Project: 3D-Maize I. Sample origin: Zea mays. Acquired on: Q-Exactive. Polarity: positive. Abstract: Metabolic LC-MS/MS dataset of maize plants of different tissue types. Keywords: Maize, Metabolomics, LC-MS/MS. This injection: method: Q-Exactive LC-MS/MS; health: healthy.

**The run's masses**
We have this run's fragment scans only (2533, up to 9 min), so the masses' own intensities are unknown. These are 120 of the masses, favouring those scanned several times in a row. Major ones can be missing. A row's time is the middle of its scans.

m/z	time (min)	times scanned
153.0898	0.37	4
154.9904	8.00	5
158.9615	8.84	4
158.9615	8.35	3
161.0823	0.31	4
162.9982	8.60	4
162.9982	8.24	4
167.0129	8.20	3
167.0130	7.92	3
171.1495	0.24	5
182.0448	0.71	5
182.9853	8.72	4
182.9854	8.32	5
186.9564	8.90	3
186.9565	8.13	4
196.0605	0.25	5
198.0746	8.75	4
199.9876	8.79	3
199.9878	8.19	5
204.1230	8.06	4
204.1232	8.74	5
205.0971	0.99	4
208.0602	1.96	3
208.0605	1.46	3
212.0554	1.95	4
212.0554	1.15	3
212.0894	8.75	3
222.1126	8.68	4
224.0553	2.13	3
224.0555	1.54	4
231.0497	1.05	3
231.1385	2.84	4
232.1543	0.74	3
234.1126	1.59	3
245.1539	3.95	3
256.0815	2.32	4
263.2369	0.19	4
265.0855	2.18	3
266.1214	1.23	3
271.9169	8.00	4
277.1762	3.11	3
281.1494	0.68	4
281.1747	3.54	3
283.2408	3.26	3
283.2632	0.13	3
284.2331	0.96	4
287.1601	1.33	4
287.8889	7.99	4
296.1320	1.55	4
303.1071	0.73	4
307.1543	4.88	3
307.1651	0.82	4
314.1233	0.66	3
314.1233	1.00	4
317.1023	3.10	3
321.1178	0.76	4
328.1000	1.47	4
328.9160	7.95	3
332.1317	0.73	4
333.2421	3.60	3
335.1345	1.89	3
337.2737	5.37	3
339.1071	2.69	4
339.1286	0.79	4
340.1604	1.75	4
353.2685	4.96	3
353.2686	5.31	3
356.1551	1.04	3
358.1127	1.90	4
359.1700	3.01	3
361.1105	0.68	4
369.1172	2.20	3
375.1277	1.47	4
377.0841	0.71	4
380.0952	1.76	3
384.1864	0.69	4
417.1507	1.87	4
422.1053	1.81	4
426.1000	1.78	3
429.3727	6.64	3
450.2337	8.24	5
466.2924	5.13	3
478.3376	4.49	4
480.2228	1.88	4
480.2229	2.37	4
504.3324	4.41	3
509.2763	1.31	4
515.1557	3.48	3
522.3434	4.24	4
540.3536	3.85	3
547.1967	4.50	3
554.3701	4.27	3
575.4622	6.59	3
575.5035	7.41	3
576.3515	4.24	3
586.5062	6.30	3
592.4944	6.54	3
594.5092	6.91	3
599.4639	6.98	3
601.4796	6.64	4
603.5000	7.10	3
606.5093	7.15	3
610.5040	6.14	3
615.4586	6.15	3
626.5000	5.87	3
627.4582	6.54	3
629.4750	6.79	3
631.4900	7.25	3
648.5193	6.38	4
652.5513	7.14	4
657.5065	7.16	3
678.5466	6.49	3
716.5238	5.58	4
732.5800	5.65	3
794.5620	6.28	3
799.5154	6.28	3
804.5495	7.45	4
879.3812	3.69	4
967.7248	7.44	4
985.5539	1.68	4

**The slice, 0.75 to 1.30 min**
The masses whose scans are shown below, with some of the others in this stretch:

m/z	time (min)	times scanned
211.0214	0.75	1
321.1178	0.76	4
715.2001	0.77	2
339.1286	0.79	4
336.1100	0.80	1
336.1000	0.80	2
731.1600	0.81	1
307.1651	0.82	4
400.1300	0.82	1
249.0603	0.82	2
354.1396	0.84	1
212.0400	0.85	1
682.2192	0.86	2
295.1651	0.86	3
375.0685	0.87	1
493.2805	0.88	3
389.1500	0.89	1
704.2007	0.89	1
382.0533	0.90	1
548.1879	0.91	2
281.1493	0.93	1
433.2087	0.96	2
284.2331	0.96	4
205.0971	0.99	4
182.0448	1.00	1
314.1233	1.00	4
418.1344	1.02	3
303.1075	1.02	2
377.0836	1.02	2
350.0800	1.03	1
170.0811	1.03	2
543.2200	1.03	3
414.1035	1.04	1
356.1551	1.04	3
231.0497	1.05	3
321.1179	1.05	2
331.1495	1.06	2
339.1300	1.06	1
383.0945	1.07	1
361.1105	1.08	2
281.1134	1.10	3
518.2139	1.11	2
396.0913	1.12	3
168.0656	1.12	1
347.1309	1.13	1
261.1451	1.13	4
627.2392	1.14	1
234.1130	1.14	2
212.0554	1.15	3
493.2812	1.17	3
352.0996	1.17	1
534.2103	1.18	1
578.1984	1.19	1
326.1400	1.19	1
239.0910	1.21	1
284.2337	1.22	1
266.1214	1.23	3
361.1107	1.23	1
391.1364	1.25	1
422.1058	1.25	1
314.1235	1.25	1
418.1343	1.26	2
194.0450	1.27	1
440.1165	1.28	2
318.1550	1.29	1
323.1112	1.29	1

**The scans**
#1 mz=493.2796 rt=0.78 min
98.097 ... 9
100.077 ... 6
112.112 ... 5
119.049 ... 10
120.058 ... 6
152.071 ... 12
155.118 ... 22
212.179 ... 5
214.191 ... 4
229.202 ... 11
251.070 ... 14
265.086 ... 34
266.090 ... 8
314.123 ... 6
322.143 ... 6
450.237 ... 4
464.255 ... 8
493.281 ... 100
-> Ion C28H37N4O4+, likely [M+H]+ of C28H36N4O4; structure open. Confidence 0.91.
Possible structures for C28H36N4O4 [M+H]+ (probability): O=C1C2c3cc(ccc3OC2c2ccc(O)cc2)C2CC(O)=NCCCN1CCCCNCCCN2 0.27; O=C1CC2NCCCNCCCCN(CCCN1)C(=O)C=Cc1ccc(O)c(c1)Oc1ccc2cc1 0.15; O=C1CC2NCCCNCCCCN(CCCN1)C(=O)C1c3c(cccc32)OC1c1ccc(O)cc1 0.14; other 0.44
Assigned peaks: 98.097: C6H12N+; 112.112: C7H14N+; 119.049: C8H7O+; 120.058: C8H8O+•; 152.071: C8H10NO2+; 155.118: C8H15N2O+; 214.191: C11H24N3O+; 229.202: C11H25N4O+; 251.070: C16H11O3+; 265.086: C17H13O3+; 464.255: C27H34N3O4+ (CH3N lost); 493.281: C28H37N4O4+ (precursor)

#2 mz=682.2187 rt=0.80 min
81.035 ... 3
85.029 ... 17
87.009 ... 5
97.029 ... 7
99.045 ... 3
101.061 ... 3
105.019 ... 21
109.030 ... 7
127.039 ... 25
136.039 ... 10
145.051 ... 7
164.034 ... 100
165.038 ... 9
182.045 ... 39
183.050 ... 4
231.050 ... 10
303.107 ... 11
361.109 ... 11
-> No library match. Formula: undetermined. Fragments with one fitting formula: 105.019 C3H5O4+, 97.029 C5H5O2+, 85.029 C4H5O2+.

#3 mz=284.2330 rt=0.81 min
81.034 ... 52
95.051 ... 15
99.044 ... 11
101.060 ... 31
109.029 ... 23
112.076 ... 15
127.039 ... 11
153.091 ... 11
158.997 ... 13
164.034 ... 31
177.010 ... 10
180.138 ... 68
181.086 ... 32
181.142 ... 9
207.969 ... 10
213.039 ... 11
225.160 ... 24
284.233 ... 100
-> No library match. Formula: undetermined. Precursor loses C3H9N to 225.160. Fragments with one fitting formula: 101.060 C5H9O2+, 99.044 C5H7O2+, 81.034 C5H5O+.

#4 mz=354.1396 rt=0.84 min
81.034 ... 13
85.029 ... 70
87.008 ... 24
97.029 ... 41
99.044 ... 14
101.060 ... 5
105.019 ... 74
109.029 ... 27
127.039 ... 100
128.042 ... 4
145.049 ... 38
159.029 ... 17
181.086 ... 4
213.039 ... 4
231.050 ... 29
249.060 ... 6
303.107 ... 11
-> Ion C13H24NO10+, likely [M+NH4]+ of C13H20O10; structure open. Confidence 0.99.
Assigned peaks: 81.034: C5H5O+; 85.029: C4H5O2+; 87.008: C3H3O3+; 97.029: C5H5O2+; 99.044: C5H7O2+; 101.060: C5H9O2+; 105.019: C3H5O4+; 109.029: C6H5O2+; 127.039: C6H7O3+; 145.049: C6H9O4+; 159.029: C6H7O5+ (C7H17NO5 lost); 181.086: C10H13O3+; 249.060: C9H13O8+ (C4H11NO2 lost)

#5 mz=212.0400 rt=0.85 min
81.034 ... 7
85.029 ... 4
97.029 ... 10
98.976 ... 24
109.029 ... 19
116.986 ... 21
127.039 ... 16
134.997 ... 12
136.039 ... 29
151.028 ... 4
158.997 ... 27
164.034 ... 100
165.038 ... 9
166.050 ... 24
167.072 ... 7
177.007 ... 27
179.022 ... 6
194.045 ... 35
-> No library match. Formula: undetermined. Fragments with one fitting formula: 97.029 C5H5O2+, 81.034 C5H5O+.

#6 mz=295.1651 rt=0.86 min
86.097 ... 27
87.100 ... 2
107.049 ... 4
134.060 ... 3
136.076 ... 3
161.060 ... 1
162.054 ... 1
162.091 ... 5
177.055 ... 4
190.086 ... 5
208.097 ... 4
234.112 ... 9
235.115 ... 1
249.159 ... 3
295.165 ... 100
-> Best ion formula, uncertain: C15H23N2O4+. Confidence 0.64. Class: Carboxylic acids and derivatives.
Possible structures for C15H22N2O4 [M+H]+ (probability): H-Leu-Tyr-OH, CC(C)CC(N)C(=O)NC(Cc1ccc(O)cc1)C(=O)O 0.15; Ile-Tyr, CCC(C)C(N)C(=O)NC(Cc1ccc(O)cc1)C(=O)O 0.05; other 0.80
Assigned peaks: 86.097: C5H12N+; 107.049: C7H7O+ (C8H16N2O3 lost); 134.060: C8H8NO+ (C7H15NO3 lost); 136.076: C8H10NO+ (C7H13NO3 lost); 161.060: C10H9O2+ (C5H14N2O2 lost); 162.091: C10H12NO+ (C5H11NO3 lost); 177.055: C10H9O3+ (C5H14N2O lost); 190.086: C11H12NO2+ (C4H11NO2 lost); 208.097: C11H14NO3+ (C4H9NO lost); 234.112: C13H16NO3+ (C2H7NO lost); 249.159: C14H21N2O2+ (CH2O2 lost); 295.165: C15H23N2O4+ (precursor)

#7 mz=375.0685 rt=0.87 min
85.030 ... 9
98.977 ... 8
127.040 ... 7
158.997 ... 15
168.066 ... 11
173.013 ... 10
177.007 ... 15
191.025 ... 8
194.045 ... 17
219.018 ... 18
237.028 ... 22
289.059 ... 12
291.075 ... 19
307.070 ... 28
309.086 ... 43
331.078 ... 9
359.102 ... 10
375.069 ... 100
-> Appears at about the same time as scan 4, and the two masses fit one molecule, C13H20O10, as [M+NH4]+ there and [M+K]+ here. So this ion is probably C13H20KO10+.

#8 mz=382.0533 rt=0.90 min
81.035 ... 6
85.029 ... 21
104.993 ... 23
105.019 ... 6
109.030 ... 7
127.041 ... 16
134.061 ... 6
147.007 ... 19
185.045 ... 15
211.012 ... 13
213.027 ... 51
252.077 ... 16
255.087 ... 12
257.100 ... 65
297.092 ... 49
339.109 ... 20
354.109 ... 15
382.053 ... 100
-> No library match. Formula: undetermined. Fragments with one fitting formula: 105.019 C3H5O4+, 85.029 C4H5O2+.

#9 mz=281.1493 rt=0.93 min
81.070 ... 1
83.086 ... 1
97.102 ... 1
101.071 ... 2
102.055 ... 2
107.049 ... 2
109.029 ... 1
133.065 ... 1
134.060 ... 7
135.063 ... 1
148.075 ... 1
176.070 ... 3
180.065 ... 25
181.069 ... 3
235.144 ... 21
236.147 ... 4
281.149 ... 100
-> Best ion formula, uncertain: C14H21N2O4+. Confidence 0.81.
Assigned peaks: 101.071: C4H9N2O+ (C10H12O3 lost); 102.055: C4H8NO2+ (C10H13NO2 lost); 107.049: C7H7O+ (C7H14N2O3 lost); 133.065: C9H9O+ (C5H12N2O3 lost); 134.060: C8H8NO+ (C6H13NO3 lost); 176.070: C10H10NO2+ (C4H11NO2 lost); 180.065: C9H10NO3+ (C5H11NO lost); 235.144: C13H19N2O2+ (CH2O2 lost); 281.149: C14H21N2O4+ (precursor)

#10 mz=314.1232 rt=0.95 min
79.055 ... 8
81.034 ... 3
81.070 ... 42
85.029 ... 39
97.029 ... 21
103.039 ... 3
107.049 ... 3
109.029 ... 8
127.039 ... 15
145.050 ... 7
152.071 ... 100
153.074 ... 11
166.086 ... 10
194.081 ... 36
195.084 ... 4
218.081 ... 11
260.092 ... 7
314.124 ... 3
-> Composition C14H20NO7+; not identified further. Confidence 1.00.
Assigned peaks: 79.055: C6H7+; 81.070: C6H9+; 85.029: C4H5O2+; 97.029: C5H5O2+; 109.029: C6H5O2+; 127.039: C6H7O3+ (C8H13NO4 lost); 145.050: C6H9O4+ (C8H11NO3 lost); 152.071: C8H10NO2+ (C6H10O5 lost); 166.086: C9H12NO2+ (C5H8O5 lost); 194.081: C10H12NO3+ (C4H8O4 lost); 218.081: C12H12NO3+; 260.092: C14H14NO4+ (3 H2O lost); 314.124: C14H20NO7+ (precursor)

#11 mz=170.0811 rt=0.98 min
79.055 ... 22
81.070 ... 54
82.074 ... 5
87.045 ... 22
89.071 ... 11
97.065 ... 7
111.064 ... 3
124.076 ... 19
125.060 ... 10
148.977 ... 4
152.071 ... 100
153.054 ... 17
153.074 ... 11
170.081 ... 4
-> Composition C8H12NO3+; not identified further. Confidence 0.99.
Assigned peaks: 79.055: C6H7+ (C2H5NO3 lost); 81.070: C6H9+ (C2H3NO3 lost); 87.045: C4H7O2+ (C4H5NO lost); 97.065: C6H9O+ (C2H3NO2 lost); 124.076: C7H10NO+ (CH2O2 lost); 125.060: C7H9O2+ (CH3NO lost); 152.071: C8H10NO2+ (H2O lost); 153.054: C8H9O3+ (NH3 lost); 170.081: C8H12NO3+ (precursor)

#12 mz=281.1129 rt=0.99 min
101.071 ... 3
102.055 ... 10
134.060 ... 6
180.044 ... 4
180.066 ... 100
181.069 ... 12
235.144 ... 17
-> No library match. Tentative formulas, best first: C13H17N2O5+ 0.42. Fragments with one fitting formula: 102.055 C4H8NO2+.

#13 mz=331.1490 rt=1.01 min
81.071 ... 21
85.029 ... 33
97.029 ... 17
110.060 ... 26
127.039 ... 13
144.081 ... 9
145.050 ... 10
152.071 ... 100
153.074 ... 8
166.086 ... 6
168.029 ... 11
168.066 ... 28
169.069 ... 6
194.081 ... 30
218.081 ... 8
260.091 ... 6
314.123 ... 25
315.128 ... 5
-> Ion C14H23N2O7+, likely [M+NH4]+ of C14H19NO7; structure open. Confidence 0.94.
Possible structures for C14H19NO7 [M+NH4]+ (probability): O=C1C2CC=CCC2C(=O)N1C1OC(CO)C(O)C(O)C1O (in silico) 0.21; other 0.79
Assigned peaks: 81.071: C6H9+; 85.029: C4H5O2+; 97.029: C5H5O2+; 110.060: C6H8NO+; 127.039: C6H7O3+; 144.081: C10H10N+; 145.050: C6H9O4+ (C8H14N2O3 lost); 152.071: C8H10NO2+ (C6H13NO5 lost); 166.086: C9H12NO2+ (C5H11NO5 lost); 168.029: C7H6NO4+ (C7H17NO3 lost); 168.066: C8H10NO3+ (C6H13NO4 lost); 194.081: C10H12NO3+ (C4H11NO4 lost); 218.081: C12H12NO3+; 260.091: C14H14NO4+; 314.123: C14H20NO7+ (NH3 lost)

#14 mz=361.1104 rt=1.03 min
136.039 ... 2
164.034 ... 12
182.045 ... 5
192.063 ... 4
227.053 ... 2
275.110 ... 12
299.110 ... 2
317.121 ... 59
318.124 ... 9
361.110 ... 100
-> Ion C13H22NaO10+, likely [M+Na]+ of C13H22O10; structure open. Confidence 0.97.
Assigned peaks: 275.110: C10H20NaO7+ (C3H2O3 lost); 299.110: C12H20NaO7+ (CH2O3 lost); 317.121: C12H22NaO8+ (CO2 lost); 361.110: C13H22NaO10+ (precursor)

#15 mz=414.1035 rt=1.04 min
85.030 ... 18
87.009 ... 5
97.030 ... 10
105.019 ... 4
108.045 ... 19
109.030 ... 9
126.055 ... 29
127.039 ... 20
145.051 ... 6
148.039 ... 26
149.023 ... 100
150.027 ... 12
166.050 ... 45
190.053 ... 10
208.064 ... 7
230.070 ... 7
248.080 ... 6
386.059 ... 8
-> Best ion formula, uncertain: C17H20NO11+. Confidence 0.69.
Assigned peaks: 87.009: C3H3O3+; 108.045: C6H6NO+; 126.055: C6H8NO2+; 127.039: C6H7O3+; 145.051: C6H9O4+; 148.039: C8H6NO2+; 149.023: C8H5O3+; 166.050: C8H8NO3+

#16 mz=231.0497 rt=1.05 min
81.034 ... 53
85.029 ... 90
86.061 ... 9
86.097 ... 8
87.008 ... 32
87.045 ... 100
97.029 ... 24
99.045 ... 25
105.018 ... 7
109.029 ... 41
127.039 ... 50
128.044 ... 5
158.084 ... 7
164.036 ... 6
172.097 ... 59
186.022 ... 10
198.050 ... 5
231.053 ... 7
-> Best ion formula, uncertain: C9H11O7+. Confidence 0.66.
Assigned peaks: 81.034: C5H5O+ (C4H6O6 lost); 85.029: C4H5O2+ (C5H6O5 lost); 87.008: C3H3O3+ (C6H8O4 lost); 87.045: C4H7O2+ (C5H4O5 lost); 97.029: C5H5O2+ (C4H6O5 lost); 99.045: C5H7O2+ (C4H4O5 lost); 105.018: C3H5O4+ (C6H6O3 lost); 109.029: C6H5O2+ (C3H6O5 lost); 127.039: C6H7O3+ (C3H4O4 lost); 231.053: C9H11O7+ (precursor)

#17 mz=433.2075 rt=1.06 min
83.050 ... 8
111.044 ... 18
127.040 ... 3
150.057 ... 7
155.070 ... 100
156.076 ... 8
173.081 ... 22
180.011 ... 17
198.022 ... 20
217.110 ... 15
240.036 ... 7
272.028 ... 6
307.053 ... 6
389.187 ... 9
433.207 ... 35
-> [M+H]+ of C20H32O10; best candidate, uncertain: 1,4,7,14,17,20-hexaoxacyclohexacosane-8,13,21,26-tetrone, O=C1CCCCC(=O)OCCOCCOC(=O)CCCCC(=O)OCCOCCO1. Confidence 0.58. Class: Carboxylic acids and derivatives. This scan alone may not settle the call.
Possible structures for C20H32O10 [M+H]+ (probability): 1,4,7,14,17,20-hexaoxacyclohexacosane-8,13,21,26-tetrone, O=C1CCCCC(=O)OCCOCCOC(=O)CCCCC(=O)OCCOCCO1 0.58; other 0.42
Assigned peaks: 111.044: C6H7O2+; 155.070: C8H11O3+; 173.081: C8H13O4+; 433.207: C20H33O10+ (precursor)

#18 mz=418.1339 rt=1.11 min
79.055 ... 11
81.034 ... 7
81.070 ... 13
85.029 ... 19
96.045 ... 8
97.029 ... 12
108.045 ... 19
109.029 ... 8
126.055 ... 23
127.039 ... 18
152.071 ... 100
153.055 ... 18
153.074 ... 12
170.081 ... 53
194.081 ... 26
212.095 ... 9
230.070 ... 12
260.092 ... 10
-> Ion C17H24NO11+, likely [M+H]+ of C17H23NO11; structure open. Confidence 0.85.
Assigned peaks: 79.055: C6H7+; 81.034: C5H5O+; 81.070: C6H9+; 85.029: C4H5O2+; 96.045: C5H6NO+; 97.029: C5H5O2+; 108.045: C6H6NO+; 109.029: C6H5O2+; 126.055: C6H8NO2+; 127.039: C6H7O3+; 152.071: C8H10NO2+; 153.055: C8H9O3+; 170.081: C8H12NO3+; 194.081: C10H12NO3+; 260.092: C14H14NO4+

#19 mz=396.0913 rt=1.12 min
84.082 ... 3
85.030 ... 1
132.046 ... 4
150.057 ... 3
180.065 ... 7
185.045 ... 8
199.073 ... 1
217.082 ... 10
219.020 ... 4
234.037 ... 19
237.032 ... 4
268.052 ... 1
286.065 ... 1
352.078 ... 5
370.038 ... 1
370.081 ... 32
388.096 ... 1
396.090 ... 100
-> Composition C15H19NNaO10+; not identified further. This scan alone may not settle the call.

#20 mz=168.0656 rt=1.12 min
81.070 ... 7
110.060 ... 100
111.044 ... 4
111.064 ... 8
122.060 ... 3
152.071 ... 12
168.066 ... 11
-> Composition C8H10NO3+; not identified further. Confidence 1.00.
Assigned peaks: 81.070: C6H9+ (C2HNO3 lost); 110.060: C6H8NO+ (C2H2O2 lost); 168.066: C8H10NO3+ (precursor)

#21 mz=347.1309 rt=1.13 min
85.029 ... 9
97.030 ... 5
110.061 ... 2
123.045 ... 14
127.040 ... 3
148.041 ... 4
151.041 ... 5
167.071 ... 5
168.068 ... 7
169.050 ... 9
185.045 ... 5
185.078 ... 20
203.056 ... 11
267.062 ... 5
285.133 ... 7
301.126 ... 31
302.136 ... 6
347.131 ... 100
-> Best ion formula, uncertain: C13H24NaO9+. Confidence 0.86.
Assigned peaks: 85.029: C4H5O2+; 123.045: C7H7O2+; 127.040: C6H7O3+; 167.071: C9H11O3+; 169.050: C8H9O4+; 185.045: C8H9O5+; 185.078: C7H14NaO4+ (C6H10O5 lost); 203.056: C8H11O6+; 285.133: C12H22NaO6+ (CH2O3 lost); 301.126: C12H22NaO7+ (CH2O2 lost); 347.131: C13H24NaO9+ (precursor)

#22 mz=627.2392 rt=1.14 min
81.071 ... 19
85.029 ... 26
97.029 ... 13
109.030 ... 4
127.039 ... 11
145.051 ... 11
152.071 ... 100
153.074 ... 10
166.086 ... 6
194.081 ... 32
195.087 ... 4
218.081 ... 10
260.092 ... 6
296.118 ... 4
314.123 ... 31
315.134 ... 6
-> Appears at about the same time as scan 13, and together they fit one molecule, C14H19NO7, as [M+NH4]+ there and [2M+H]+ here. So this ion is probably C28H39N2O14+.
Assigned peaks: 85.029: C4H5O2+; 97.029: C5H5O2+; 127.039: C6H7O3+; 152.071: C8H10NO2+; 166.086: C9H12NO2+; 194.081: C10H12NO3+; 218.081: C12H12NO3+; 260.092: C14H14NO4+; 314.123: C14H20NO7+; 315.134: C17H19N2O4+

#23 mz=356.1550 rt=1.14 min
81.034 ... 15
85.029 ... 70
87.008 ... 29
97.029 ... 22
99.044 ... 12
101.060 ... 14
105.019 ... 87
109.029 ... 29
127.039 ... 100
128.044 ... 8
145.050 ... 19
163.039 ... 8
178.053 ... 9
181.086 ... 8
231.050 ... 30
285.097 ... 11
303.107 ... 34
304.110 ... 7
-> Elutes with scan 14, and together they fit one molecule, C13H22O10, as [M+Na]+ there and [M+NH4]+ here. So this ion is probably C13H26NO10+.
Assigned peaks: 81.034: C5H5O+; 85.029: C4H5O2+; 87.008: C3H3O3+; 97.029: C5H5O2+; 99.044: C5H7O2+; 101.060: C5H9O2+; 105.019: C3H5O4+; 109.029: C6H5O2+; 127.039: C6H7O3+; 145.050: C6H9O4+; 163.039: C9H7O3+; 181.086: C10H13O3+; 285.097: C13H17O7+; 303.107: C13H19O8+ (2 H2O + NH3 lost)

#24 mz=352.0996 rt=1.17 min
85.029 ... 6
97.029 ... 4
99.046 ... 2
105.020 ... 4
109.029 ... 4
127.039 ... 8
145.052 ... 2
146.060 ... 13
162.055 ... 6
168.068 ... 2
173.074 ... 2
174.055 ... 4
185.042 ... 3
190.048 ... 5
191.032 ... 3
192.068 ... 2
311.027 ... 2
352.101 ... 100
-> Ion C14H19NNaO8+, likely [M+Na]+ of C14H19NO8; structure open. This scan alone may not settle the call. Confidence 0.83.
Possible structures for C14H19NO8 [M+Na]+ (probability): Lithospermoside, N#CC=C1C=CC(O)C(O)C1OC1OC(CO)C(O)C(O)C1O 0.10; other 0.90
Assigned peaks: 85.029: C4H5O2+; 97.029: C5H5O2+; 109.029: C6H5O2+; 127.039: C6H7O3+; 145.052: C9H7NO+•; 146.060: C9H8NO+; 162.055: C9H8NO2+ (C5H11NaO6 lost); 174.055: C10H8NO2+; 185.042: C6H10NaO5+ (C8H9NO3 lost); 190.048: C8H9NNaO3+ (C6H10O5 lost); 191.032: C8H8NaO4+ (C6H11NO4 lost); 352.101: C14H19NNaO8+ (precursor)

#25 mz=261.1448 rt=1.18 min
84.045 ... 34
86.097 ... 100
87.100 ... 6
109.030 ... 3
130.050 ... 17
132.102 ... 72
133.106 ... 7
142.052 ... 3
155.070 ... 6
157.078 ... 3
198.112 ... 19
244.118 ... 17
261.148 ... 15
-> gamma-Glutamylleucine, C11H20N2O5, [M+H]+, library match (level 2). SMILES CC(C)CC(NC(=O)CCC(N)C(=O)O)C(=O)O Isomers are not excluded. (Organic acids and derivatives / Carboxylic acids and derivatives).
Assigned peaks: 84.045: C4H6NO+ (C7H15NO4 lost); 86.097: C5H12N+ (C6H9NO5 lost); 130.050: C5H8NO3+ (C6H13NO2 lost); 132.102: C6H14NO2+ (C5H7NO3 lost); 198.112: C10H16NO3+ (CH5NO2 lost); 244.118: C11H18NO5+ (NH3 lost); 261.148: C11H21N2O5+ (precursor)

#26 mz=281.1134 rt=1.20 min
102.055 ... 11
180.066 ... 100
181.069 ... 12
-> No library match. Tentative formulas, best first: C13H17N2O5+ 0.52. The first would be C13H16N2O5 as [M+H]+. Under C13H17N2O5+: peaks explained: 180.066 C9H10NO3+, 102.055 C4H8NO2+.

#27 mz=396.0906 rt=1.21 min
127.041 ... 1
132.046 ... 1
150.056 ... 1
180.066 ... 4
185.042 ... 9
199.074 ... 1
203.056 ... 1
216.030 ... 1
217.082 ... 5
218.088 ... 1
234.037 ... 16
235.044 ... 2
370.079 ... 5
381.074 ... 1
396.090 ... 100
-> Tentatively DIMBOA + O-Hex, COc1ccc2c(c1)OC(OC1OC(CO)C(O)C(O)C1O)C(=O)N2O or a related isomer (C15H19NO10, [M+Na]+). This scan alone may not settle the call. Confidence 0.63.
Assigned peaks: 180.066: C9H10NO3+; 185.042: C6H10NaO5+; 199.074: C11H12NaO2+ (C4H7NO8 lost); 203.056: C8H11O6+ (C7H8NNaO4 lost); 216.030: C11H6NO4+; 234.037: C9H9NNaO5+ (C6H10O5 lost); 235.044: C8H11O8+ (C7H8NNaO2 lost); 396.090: C15H19NNaO10+ (precursor)

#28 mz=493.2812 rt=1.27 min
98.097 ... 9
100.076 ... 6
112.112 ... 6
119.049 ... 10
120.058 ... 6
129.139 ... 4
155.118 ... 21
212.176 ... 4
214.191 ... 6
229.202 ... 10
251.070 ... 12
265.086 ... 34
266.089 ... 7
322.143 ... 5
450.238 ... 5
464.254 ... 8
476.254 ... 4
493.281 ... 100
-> Tentatively O=C1C2c3cc(ccc3OC2c2ccc(O)cc2)C2CC(O)=NCCCN1CCCCNCCCN2 or a related isomer (C28H36N4O4, [M+H]+). Confidence 0.52. Class: 2-arylbenzofuran flavonoids.
Possible structures for C28H36N4O4 [M+H]+ (probability): O=C1C2c3cc(ccc3OC2c2ccc(O)cc2)C2CC(O)=NCCCN1CCCCNCCCN2 0.35; O=C1CC2NCCCNCCCCN(CCCN1)C(=O)C=Cc1ccc(O)c(c1)Oc1ccc2cc1 0.12; O=C1CC2NCCCNCCCCN(CCCN1)C(=O)C1c3c(cccc32)OC1c1ccc(O)cc1 0.11; O=C1CC2NCCCCNCCCN(CCCN1)C(=O)C1c3cc2ccc3OC1c1ccc(O)cc1 0.06; other 0.36
Assigned peaks: 98.097: C6H12N+; 100.076: C5H10NO+; 112.112: C7H14N+; 119.049: C8H7O+; 120.058: C8H8O+•; 129.139: C7H17N2+; 155.118: C8H15N2O+; 212.176: C11H22N3O+; 214.191: C11H24N3O+; 229.202: C11H25N4O+; 251.070: C16H11O3+; 265.086: C17H13O3+; 450.238: C26H32N3O4+ (C2H5N lost); 464.254: C27H34N3O4+ (CH3N lost); 476.254: C28H34N3O4+ (NH3 lost); 493.281: C28H37N4O4+ (precursor)

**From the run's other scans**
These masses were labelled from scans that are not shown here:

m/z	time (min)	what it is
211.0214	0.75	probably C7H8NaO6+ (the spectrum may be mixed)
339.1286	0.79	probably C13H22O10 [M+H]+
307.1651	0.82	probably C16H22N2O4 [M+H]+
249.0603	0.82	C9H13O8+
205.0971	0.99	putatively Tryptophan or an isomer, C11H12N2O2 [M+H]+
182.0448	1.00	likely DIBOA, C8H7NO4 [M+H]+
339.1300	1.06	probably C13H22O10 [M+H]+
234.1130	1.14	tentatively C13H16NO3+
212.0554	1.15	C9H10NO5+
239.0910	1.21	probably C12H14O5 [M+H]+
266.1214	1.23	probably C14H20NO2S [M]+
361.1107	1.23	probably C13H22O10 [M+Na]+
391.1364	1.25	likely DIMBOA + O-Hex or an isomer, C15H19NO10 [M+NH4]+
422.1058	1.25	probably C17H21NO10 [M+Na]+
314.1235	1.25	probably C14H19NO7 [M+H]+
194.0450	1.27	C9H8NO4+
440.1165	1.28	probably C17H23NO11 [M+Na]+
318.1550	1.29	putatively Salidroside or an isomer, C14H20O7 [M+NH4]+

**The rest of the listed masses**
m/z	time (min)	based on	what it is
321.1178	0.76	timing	probably [M+H-H2O]+ of the molecule that gives 339.1286 (C13H22O10)
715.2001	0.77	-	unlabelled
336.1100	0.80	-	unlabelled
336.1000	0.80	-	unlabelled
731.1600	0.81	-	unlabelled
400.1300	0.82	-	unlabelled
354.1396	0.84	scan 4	probably C13H20O10 [M+NH4]+
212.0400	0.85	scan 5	unlabelled
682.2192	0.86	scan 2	unlabelled
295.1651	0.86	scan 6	tentatively C15H23N2O4+
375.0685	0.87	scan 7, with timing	probably [M+K]+ of the molecule that gives 354.1396 (C13H20O10)
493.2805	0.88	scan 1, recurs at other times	probably C28H36N4O4 [M+H]+ (perhaps background, or a peak's tail)
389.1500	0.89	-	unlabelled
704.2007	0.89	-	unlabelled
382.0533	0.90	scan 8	unlabelled
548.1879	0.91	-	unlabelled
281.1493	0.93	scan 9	tentatively C14H21N2O4+
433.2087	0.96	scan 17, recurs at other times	tentatively 1,4,7,14,17,20-hexaoxacyclohexacosane-8,13,21,26-tetrone, C20H32O10 [M+H]+, usually a lab contaminant (perhaps background, or a peak's tail)
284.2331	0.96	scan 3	unlabelled
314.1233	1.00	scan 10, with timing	probably [M+H]+ of the molecule that gives 331.1495 (C14H19NO7)
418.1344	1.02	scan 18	probably C17H23NO11 [M+H]+
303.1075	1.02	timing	probably [M+H-2H2O]+ of the molecule that gives 356.1551 (C13H22O10)
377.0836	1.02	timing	probably [M+K]+ of the molecule that gives 356.1551 (C13H22O10)
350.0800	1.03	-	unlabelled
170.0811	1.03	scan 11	C8H12NO3+
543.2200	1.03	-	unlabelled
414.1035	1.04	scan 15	tentatively C17H20NO11+
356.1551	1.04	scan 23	probably C13H22O10 [M+NH4]+
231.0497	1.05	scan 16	tentatively C9H11O7+
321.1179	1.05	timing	probably [M+H-H2O]+ of the molecule that gives 356.1551 (C13H22O10)
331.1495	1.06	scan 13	probably C14H19NO7 [M+NH4]+
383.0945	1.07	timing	probably [M+2Na-H]+ of the molecule that gives 339.1300 (C13H22O10)
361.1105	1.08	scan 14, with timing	probably [M+Na]+ of the molecule that gives 356.1551 (C13H22O10)
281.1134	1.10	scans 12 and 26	unlabelled
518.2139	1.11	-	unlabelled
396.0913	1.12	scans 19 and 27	tentatively DIMBOA + O-Hex or an isomer, C15H19NO10 [M+Na]+
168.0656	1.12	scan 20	C8H10NO3+
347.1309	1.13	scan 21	tentatively C13H24NaO9+
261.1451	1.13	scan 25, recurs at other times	putatively gamma-Glutamylleucine or an isomer, C11H20N2O5 [M+H]+ (perhaps background, or a peak's tail)
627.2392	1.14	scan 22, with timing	probably [2M+H]+ of the molecule that gives 331.1495 (C14H19NO7)
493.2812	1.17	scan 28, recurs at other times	tentatively O=C1C2c3cc(ccc3OC2c2ccc(O)cc2)C2CC(O)=NCCCN1CCCCNCCCN2 or an isomer, C28H36N4O4 [M+H]+ (perhaps background, or a peak's tail)
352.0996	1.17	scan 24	probably C14H19NO8 [M+Na]+
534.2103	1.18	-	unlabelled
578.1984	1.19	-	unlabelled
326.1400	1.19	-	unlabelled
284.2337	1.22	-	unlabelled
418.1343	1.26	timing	probably [M+H]+ of the molecule that gives 440.1165 (C17H23NO11)
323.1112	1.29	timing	probably [M+Na]+ of the molecule that gives 318.1550 (putatively Salidroside or an isomer)

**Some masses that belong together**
- At 0.79 min, 2 masses probably come from one molecule, C13H22O10: 339.1286 [M+H]+ and 321.1178 [M+H-H2O]+.
- At 0.84 min, 2 masses probably come from one molecule, C13H20O10: 354.1396 [M+NH4]+ and 375.0685 [M+K]+.
- At 1.04 min, 5 masses probably come from one molecule, C13H22O10: 356.1551 [M+NH4]+, 361.1105 [M+Na]+, 377.0836 [M+K]+, 321.1179 [M+H-H2O]+ and 303.1075 [M+H-2H2O]+.
- At 1.06 min, 3 masses probably come from one molecule, C14H19NO7: 331.1495 [M+NH4]+, 314.1233 [M+H]+ and 627.2392 [2M+H]+.
- At 1.06 min, 2 masses probably come from one molecule, C13H22O10: 339.1300 [M+H]+ and 383.0945 [M+2Na-H]+.
- At 1.28 min, 2 masses probably come from one molecule, C17H23NO11: 440.1165 [M+Na]+ and 418.1343 [M+H]+.
- At 1.29 min, 2 masses probably come from one molecule, putatively Salidroside or an isomer (C14H20O7): 318.1550 [M+NH4]+ and 323.1112 [M+Na]+.